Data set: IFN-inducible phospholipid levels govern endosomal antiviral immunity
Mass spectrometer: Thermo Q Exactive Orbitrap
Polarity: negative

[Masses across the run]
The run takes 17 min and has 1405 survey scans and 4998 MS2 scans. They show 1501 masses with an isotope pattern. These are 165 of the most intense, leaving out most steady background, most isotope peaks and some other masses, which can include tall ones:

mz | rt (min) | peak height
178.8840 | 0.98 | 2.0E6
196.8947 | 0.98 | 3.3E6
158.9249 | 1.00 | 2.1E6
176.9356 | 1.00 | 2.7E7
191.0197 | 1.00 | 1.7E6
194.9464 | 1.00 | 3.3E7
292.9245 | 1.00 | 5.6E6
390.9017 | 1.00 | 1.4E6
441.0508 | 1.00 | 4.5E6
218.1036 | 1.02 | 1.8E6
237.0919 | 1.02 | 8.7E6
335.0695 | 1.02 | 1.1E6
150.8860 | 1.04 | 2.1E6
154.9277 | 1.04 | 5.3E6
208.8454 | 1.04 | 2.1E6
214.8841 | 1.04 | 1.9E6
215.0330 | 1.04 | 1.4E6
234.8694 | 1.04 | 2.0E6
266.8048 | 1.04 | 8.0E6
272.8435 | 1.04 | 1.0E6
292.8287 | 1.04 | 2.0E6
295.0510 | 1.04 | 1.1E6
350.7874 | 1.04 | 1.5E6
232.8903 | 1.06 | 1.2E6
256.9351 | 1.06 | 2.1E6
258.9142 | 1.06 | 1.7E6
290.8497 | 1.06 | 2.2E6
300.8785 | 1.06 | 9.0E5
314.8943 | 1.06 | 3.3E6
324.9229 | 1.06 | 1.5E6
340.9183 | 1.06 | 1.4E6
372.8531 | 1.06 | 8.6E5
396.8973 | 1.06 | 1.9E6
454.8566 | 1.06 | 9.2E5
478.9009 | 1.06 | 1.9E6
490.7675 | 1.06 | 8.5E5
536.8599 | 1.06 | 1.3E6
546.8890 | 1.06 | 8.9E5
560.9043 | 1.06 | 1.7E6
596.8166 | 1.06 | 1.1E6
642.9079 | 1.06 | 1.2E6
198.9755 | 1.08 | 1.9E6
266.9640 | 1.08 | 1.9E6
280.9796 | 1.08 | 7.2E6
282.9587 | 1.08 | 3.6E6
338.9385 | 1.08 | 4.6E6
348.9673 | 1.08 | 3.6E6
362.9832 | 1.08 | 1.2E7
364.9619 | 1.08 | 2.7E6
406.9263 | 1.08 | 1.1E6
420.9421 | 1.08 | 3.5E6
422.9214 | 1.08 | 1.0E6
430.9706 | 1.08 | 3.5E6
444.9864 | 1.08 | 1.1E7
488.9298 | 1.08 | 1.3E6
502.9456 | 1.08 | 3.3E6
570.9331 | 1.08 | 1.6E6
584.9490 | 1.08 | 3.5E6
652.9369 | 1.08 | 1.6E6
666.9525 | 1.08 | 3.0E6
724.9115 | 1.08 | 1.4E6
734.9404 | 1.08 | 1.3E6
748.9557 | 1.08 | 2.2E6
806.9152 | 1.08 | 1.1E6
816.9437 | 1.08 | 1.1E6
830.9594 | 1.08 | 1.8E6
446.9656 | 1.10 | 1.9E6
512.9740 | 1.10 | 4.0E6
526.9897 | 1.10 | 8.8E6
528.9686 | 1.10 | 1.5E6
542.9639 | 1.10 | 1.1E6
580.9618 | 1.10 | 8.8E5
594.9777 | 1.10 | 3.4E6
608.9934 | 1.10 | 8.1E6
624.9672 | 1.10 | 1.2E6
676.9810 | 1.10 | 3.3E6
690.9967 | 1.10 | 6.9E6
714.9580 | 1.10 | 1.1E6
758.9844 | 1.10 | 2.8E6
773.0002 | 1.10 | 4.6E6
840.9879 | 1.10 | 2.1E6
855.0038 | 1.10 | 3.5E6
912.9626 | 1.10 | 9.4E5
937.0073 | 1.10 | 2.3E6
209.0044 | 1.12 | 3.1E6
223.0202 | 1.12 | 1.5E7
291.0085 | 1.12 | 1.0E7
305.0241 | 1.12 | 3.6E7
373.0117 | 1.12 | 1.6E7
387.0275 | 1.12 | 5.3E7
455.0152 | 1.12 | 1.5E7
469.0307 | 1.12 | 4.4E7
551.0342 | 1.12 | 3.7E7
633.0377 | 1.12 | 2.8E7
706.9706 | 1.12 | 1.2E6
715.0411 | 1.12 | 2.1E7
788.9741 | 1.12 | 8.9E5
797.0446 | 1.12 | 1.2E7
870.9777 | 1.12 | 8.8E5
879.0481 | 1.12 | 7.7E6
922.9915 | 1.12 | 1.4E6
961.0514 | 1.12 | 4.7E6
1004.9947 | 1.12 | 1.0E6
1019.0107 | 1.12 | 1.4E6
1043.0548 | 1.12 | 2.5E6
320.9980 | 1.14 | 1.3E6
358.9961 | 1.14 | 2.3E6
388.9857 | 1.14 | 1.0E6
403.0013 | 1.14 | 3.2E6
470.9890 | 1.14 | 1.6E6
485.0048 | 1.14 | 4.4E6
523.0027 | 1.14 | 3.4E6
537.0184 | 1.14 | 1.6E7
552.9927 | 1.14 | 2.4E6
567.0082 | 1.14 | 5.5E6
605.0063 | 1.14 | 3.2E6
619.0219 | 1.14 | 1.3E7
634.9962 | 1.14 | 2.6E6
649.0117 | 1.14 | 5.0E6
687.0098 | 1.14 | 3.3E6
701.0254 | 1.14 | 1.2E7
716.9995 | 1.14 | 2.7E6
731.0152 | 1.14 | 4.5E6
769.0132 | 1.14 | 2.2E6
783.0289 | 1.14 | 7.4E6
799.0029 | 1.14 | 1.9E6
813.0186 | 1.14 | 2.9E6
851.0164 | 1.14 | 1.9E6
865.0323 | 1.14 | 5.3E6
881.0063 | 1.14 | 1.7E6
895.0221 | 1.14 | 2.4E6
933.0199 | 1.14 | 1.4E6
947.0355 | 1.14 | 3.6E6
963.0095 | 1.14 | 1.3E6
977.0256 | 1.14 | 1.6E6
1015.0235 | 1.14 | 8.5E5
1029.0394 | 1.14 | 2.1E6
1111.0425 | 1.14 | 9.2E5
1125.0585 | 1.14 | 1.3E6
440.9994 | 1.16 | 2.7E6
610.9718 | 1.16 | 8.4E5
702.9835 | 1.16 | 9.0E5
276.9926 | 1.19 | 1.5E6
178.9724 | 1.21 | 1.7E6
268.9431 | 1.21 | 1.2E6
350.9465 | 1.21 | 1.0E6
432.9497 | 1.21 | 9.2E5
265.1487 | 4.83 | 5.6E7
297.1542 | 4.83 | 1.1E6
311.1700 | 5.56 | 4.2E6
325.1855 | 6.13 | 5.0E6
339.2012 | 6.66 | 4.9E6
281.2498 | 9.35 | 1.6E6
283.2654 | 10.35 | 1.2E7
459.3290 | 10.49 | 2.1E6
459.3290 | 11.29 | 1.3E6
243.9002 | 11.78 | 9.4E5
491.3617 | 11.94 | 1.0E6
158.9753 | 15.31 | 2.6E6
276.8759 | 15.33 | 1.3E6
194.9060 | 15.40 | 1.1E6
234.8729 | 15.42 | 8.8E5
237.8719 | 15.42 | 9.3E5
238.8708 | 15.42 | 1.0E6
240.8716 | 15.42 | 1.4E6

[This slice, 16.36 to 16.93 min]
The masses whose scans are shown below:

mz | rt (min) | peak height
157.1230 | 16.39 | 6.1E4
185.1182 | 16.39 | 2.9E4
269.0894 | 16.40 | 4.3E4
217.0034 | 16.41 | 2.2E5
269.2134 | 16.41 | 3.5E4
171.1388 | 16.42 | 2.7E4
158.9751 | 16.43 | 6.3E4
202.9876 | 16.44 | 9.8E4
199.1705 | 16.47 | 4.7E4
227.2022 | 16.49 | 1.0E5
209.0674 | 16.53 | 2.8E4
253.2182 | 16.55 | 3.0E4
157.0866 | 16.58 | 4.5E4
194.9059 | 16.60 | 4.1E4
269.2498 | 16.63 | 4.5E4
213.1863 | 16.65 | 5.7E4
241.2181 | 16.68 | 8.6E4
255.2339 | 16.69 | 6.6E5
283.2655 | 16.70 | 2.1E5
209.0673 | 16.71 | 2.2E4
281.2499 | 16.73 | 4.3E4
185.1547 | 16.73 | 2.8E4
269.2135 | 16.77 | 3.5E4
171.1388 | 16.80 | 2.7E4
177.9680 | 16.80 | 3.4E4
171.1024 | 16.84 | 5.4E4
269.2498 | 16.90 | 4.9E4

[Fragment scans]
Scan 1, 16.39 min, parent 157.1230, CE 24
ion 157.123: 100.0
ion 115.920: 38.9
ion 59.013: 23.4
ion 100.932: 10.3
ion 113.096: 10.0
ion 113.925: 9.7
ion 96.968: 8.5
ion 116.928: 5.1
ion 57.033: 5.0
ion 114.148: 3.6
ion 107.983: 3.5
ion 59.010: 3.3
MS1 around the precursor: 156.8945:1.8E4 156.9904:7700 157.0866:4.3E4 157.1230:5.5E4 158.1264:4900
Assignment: Best ion formula, uncertain: C9H17O2-. A better scan would help confirm this. The spectrum may be mixed.

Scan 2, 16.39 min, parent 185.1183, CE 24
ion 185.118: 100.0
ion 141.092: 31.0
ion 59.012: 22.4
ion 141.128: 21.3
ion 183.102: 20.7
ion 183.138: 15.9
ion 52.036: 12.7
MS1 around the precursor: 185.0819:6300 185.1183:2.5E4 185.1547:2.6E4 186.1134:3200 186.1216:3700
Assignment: Best ion formula, uncertain: C10H17O3-. A better scan would help confirm this. The spectrum may be mixed.
Structure candidates for C10H18O3 [M-H]-, most likely first:
  10% 1,3,3-Trimethyl-2-oxabicyclo[2.2.2]octane-4,6-diol, CC12CCC(O)(CC1O)C(C)(C)O2
  3% 1-methyl-4-propan-2-yl-7-oxabicyclo[2.2.1]heptane-2,3-diol, CC(C)C12CCC(C)(O1)C(O)C2O
  87% not listed
Peaks:
  59.012 C2H3O2-
  141.092 C8H13O2- loss of C2H4O
  141.128 C9H17O- loss of CO2
  185.118 precursor

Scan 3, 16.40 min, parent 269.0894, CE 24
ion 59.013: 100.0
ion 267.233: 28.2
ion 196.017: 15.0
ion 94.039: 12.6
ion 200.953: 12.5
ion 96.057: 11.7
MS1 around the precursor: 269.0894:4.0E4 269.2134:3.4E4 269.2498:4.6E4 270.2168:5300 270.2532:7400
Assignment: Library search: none. Ranked ion formulas (unconfirmed): C10H13N4O5- 0.22. The spectrum may be mixed.

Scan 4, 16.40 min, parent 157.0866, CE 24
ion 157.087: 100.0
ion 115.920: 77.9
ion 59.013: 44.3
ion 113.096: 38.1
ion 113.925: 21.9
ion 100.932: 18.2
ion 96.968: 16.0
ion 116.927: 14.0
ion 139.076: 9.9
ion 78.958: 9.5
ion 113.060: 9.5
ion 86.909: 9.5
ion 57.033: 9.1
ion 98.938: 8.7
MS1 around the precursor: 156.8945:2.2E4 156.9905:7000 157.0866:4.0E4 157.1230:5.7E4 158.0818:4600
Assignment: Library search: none. No formula scored well. Losses from the precursor: CO2 to 113.096. The spectrum may be mixed.

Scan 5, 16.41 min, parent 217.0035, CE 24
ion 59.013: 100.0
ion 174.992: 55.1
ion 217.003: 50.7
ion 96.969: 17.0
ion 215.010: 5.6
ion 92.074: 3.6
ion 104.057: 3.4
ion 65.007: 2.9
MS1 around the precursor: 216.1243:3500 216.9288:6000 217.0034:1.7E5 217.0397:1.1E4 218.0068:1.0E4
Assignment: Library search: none. Ranked ion formulas (unconfirmed): C4H11O6P2- 0.49; C5H5N4O4S- 0.47. Losses from the precursor: C2H2O to 174.992.

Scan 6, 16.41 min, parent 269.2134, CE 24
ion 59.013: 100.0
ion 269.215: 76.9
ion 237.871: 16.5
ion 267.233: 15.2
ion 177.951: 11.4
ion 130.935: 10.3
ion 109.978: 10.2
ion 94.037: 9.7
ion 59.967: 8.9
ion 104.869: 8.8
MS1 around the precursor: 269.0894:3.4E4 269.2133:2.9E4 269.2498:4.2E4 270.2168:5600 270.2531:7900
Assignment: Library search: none. Ranked ion formulas (unconfirmed): C16H29O3- 0.25. The spectrum may be mixed.

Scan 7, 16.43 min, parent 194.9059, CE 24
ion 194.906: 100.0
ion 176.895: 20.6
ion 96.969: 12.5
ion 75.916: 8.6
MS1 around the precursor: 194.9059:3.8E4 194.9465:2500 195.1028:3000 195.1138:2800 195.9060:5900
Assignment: Reads as inorganic or metal-containing ion. A better scan would help confirm this.

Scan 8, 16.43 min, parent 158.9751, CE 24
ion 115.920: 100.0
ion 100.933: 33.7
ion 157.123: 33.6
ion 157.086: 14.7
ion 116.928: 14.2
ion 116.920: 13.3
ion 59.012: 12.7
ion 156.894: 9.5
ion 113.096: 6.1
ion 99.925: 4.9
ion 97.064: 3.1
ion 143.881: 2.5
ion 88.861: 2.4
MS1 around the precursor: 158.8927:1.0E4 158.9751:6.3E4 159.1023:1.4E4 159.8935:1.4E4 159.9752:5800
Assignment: Reads as inorganic or metal-containing ion.

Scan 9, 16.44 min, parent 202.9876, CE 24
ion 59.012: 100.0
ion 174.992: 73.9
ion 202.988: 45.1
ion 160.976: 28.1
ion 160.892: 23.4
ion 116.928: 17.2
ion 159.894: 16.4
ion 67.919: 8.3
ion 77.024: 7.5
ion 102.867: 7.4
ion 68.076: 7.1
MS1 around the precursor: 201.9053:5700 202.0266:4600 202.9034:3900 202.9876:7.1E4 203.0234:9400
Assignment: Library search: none. Ranked ion formulas (unconfirmed): C3H9O6P2- 0.37. Losses from the precursor: CO to 174.992, C2H2O to 160.976.

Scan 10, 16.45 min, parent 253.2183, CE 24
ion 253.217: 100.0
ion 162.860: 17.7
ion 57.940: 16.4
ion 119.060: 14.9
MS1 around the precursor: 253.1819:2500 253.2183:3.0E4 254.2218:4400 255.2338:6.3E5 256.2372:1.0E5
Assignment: The ion is C16H29O2-. A better scan would help confirm this.

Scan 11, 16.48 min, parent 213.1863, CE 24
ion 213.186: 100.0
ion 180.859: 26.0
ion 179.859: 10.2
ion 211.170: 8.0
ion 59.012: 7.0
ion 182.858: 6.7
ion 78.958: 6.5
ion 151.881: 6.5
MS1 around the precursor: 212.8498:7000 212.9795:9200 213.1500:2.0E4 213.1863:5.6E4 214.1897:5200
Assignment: Best ion formula, uncertain: C13H25O2-. A better scan would help confirm this.

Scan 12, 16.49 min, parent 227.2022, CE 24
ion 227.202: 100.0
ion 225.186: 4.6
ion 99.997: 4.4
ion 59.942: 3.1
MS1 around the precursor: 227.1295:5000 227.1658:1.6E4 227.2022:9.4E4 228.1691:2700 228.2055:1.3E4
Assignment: Best ion formula, uncertain: C14H27O2-.

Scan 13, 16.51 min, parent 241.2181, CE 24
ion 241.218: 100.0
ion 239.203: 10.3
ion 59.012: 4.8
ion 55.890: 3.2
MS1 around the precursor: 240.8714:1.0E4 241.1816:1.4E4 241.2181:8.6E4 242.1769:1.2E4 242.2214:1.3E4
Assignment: C15H29O2-; most likely C15H30O2 as [M-H]-. No structure assigned.

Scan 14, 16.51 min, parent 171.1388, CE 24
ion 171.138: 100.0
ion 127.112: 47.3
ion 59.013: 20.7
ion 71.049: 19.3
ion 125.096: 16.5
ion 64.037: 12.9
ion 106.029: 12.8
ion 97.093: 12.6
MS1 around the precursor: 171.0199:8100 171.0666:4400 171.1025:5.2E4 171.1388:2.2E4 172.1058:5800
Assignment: The ion is C10H19O2-. The spectrum may be mixed.

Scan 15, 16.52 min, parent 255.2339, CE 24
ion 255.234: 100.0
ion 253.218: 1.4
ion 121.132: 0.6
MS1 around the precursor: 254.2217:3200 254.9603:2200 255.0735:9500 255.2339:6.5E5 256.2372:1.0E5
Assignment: Best ion formula, uncertain: C16H31O2-. A better scan would help confirm this.

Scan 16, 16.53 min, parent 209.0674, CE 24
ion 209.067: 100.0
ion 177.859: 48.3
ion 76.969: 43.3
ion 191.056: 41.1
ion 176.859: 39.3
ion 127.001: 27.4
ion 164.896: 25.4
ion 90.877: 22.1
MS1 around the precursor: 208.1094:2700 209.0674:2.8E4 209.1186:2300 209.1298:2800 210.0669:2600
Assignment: Reads as inorganic or metal-containing ion.

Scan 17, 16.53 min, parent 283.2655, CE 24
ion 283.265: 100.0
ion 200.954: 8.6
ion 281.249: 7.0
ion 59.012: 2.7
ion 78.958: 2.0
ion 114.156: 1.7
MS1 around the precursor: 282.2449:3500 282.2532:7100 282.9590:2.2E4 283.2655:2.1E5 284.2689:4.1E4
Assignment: C18H35O2-; most likely C18H36O2 as [M-H]-. No structure assigned.

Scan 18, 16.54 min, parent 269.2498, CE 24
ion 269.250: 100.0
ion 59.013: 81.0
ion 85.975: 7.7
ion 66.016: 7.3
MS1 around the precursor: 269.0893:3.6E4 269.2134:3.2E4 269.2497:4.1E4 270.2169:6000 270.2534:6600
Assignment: Best ion formula, uncertain: C17H33O2-. The spectrum may be mixed.
Peaks:
  59.013 C2H3O2-
  269.250 precursor

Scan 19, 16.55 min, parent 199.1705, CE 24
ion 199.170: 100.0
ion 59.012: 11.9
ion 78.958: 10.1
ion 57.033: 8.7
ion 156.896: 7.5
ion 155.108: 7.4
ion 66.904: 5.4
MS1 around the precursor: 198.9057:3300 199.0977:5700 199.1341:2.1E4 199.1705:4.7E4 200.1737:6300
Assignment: C12H23O2-; most likely C12H24O2 as [M-H]-. No structure assigned.

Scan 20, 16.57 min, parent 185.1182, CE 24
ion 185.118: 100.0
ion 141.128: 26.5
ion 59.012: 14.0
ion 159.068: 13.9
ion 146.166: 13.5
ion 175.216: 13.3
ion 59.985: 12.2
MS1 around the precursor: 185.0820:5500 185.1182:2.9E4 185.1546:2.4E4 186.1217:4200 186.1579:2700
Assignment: Best ion formula, uncertain: C10H17O3-. The spectrum may be mixed.

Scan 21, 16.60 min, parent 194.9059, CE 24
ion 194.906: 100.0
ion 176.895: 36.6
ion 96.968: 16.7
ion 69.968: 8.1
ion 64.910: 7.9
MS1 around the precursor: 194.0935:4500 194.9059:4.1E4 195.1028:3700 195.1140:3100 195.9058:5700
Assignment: Reads as inorganic or metal-containing ion.

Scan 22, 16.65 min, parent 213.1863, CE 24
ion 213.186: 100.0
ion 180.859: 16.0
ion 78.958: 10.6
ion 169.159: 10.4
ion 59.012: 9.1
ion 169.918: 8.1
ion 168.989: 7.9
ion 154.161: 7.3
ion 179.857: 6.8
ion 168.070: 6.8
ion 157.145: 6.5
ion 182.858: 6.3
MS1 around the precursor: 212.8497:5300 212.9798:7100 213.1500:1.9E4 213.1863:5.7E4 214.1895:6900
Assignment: Best ion formula, uncertain: C13H25O2-.

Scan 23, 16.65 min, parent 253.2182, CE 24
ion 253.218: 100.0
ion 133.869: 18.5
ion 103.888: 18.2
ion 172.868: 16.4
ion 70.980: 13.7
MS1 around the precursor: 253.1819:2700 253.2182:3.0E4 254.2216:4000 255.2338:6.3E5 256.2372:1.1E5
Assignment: Best ion formula, uncertain: C16H29O2-. A better scan would help confirm this.

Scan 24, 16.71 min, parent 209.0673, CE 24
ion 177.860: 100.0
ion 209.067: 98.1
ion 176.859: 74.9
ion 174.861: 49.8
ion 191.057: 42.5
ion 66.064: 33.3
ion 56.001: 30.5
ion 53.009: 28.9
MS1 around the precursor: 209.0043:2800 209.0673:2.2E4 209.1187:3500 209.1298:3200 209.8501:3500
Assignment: Reads as inorganic or metal-containing ion.

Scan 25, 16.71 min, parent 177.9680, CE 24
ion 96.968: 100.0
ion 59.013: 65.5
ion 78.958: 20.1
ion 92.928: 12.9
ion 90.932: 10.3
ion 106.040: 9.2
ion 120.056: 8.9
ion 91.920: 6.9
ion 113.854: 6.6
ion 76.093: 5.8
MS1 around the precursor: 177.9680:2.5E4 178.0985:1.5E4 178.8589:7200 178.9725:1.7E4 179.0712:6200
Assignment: Reads as inorganic or metal-containing ion.

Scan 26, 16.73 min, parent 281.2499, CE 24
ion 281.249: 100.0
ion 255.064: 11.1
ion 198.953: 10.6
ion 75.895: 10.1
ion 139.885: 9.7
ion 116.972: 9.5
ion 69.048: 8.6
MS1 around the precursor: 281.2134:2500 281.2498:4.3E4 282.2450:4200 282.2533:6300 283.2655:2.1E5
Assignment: Best ion formula, uncertain: C18H33O2-. A better scan would help confirm this.

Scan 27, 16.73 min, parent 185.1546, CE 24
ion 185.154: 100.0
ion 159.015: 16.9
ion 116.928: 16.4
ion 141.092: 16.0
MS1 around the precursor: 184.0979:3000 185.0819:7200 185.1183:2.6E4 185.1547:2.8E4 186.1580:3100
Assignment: Best ion formula, uncertain: C11H21O2-. The spectrum may be mixed.

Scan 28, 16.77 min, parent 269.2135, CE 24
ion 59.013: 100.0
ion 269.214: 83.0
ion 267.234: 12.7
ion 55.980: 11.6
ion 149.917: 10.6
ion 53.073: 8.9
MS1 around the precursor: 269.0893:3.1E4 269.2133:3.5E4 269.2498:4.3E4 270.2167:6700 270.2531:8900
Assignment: Best ion formula, uncertain: C16H29O3-. A better scan would help confirm this. The spectrum may be mixed.
Peaks:
  59.013 C2H3O2-
  269.214 precursor

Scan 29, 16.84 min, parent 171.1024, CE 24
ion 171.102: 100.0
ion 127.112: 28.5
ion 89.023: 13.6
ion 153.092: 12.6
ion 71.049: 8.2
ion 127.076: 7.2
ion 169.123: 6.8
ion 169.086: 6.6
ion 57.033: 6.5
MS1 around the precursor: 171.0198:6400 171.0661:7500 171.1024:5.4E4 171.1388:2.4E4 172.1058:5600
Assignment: Best ion formula, uncertain: C9H15O3-. A better scan would help confirm this.
Peaks:
  57.033 C3H5O-
  71.049 C4H7O-
  89.023 C3H5O3- loss of C6H10
  127.076 C7H11O2- loss of C2H4O
  127.112 C8H15O- loss of CO2
  153.092 C9H13O2- loss of H2O
  171.102 precursor

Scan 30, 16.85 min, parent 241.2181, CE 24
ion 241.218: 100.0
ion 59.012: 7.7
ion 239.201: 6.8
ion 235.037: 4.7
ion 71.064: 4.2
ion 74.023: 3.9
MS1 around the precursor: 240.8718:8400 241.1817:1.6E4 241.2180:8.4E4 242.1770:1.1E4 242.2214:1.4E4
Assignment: Best ion formula, uncertain: C15H29O2-.

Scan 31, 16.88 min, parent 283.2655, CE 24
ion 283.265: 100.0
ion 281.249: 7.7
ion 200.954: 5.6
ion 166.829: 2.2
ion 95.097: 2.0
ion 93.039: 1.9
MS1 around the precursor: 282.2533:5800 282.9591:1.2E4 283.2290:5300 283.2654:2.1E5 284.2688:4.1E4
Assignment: Best ion formula, uncertain: C18H35O2-.

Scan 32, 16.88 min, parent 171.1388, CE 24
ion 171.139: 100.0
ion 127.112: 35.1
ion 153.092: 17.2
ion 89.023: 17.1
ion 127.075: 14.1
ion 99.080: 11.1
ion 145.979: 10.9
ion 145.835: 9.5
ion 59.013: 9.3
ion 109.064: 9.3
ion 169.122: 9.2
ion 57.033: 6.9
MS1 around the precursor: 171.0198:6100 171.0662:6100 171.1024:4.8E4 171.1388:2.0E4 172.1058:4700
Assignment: Best ion formula, uncertain: C10H19O2-. A better scan would help confirm this. The spectrum may be mixed.

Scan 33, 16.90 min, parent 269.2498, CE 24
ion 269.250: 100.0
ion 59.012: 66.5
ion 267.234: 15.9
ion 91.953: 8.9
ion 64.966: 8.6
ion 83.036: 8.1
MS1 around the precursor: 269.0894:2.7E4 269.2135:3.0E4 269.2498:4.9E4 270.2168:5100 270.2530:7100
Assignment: Best ion formula, uncertain: C17H33O2-. The spectrum may be mixed.
Peaks:
  59.012 C2H3O2-
  269.250 precursor

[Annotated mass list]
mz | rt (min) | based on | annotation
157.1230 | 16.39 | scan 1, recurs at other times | tentatively C9H17O2- (the spectrum may be mixed) (perhaps background, or a peak's tail)
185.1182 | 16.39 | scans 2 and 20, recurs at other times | tentatively C10H17O3- (the spectrum may be mixed) (perhaps background, or a peak's tail)
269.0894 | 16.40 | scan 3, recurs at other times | unknown (perhaps background, or a peak's tail)
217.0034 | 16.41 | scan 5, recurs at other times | unknown (perhaps background, or a peak's tail)
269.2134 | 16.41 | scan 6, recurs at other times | unknown (perhaps background, or a peak's tail)
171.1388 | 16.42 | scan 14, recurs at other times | probably C10H19O2- (the spectrum may be mixed) (perhaps background, or a peak's tail)
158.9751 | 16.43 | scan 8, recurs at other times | probably an inorganic or metal-containing ion (perhaps background, or a peak's tail)
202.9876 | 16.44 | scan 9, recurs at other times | unknown (perhaps background, or a peak's tail)
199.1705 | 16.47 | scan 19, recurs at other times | probably C12H24O2 [M-H]- (perhaps background, or a peak's tail)
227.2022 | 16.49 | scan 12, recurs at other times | tentatively C14H27O2- (perhaps background, or a peak's tail)
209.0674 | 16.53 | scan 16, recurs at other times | probably an inorganic or metal-containing ion (perhaps background, or a peak's tail)
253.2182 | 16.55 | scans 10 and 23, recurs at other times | probably C16H29O2- (perhaps background, or a peak's tail)
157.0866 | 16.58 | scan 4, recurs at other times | unknown (perhaps background, or a peak's tail)
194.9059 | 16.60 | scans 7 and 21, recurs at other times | probably an inorganic or metal-containing ion (perhaps background, or a peak's tail)
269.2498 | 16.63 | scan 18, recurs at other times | tentatively C17H33O2- (the spectrum may be mixed) (perhaps background, or a peak's tail)
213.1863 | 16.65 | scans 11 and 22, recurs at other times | tentatively C13H25O2- (perhaps background, or a peak's tail)
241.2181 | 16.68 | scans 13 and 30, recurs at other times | probably C15H30O2 [M-H]- (perhaps background, or a peak's tail)
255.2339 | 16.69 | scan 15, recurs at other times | tentatively C16H31O2- (perhaps background, or a peak's tail)
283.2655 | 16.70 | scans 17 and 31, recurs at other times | probably C18H36O2 [M-H]- (perhaps background, or a peak's tail)
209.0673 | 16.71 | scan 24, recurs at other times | probably an inorganic or metal-containing ion (perhaps background, or a peak's tail)
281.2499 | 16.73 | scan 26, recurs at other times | tentatively C18H33O2- (perhaps background, or a peak's tail)
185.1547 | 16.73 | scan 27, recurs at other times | tentatively C11H21O2- (the spectrum may be mixed) (perhaps background, or a peak's tail)
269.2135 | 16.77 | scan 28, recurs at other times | tentatively C16H29O3- (the spectrum may be mixed) (perhaps background, or a peak's tail)
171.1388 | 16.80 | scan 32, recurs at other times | tentatively C10H19O2- (the spectrum may be mixed) (perhaps background, or a peak's tail)
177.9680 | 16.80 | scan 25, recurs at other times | probably an inorganic or metal-containing ion (perhaps background, or a peak's tail)
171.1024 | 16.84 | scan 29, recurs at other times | tentatively C9H15O3- (perhaps background, or a peak's tail)
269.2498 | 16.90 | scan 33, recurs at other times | tentatively C17H33O2- (the spectrum may be mixed) (perhaps background, or a peak's tail)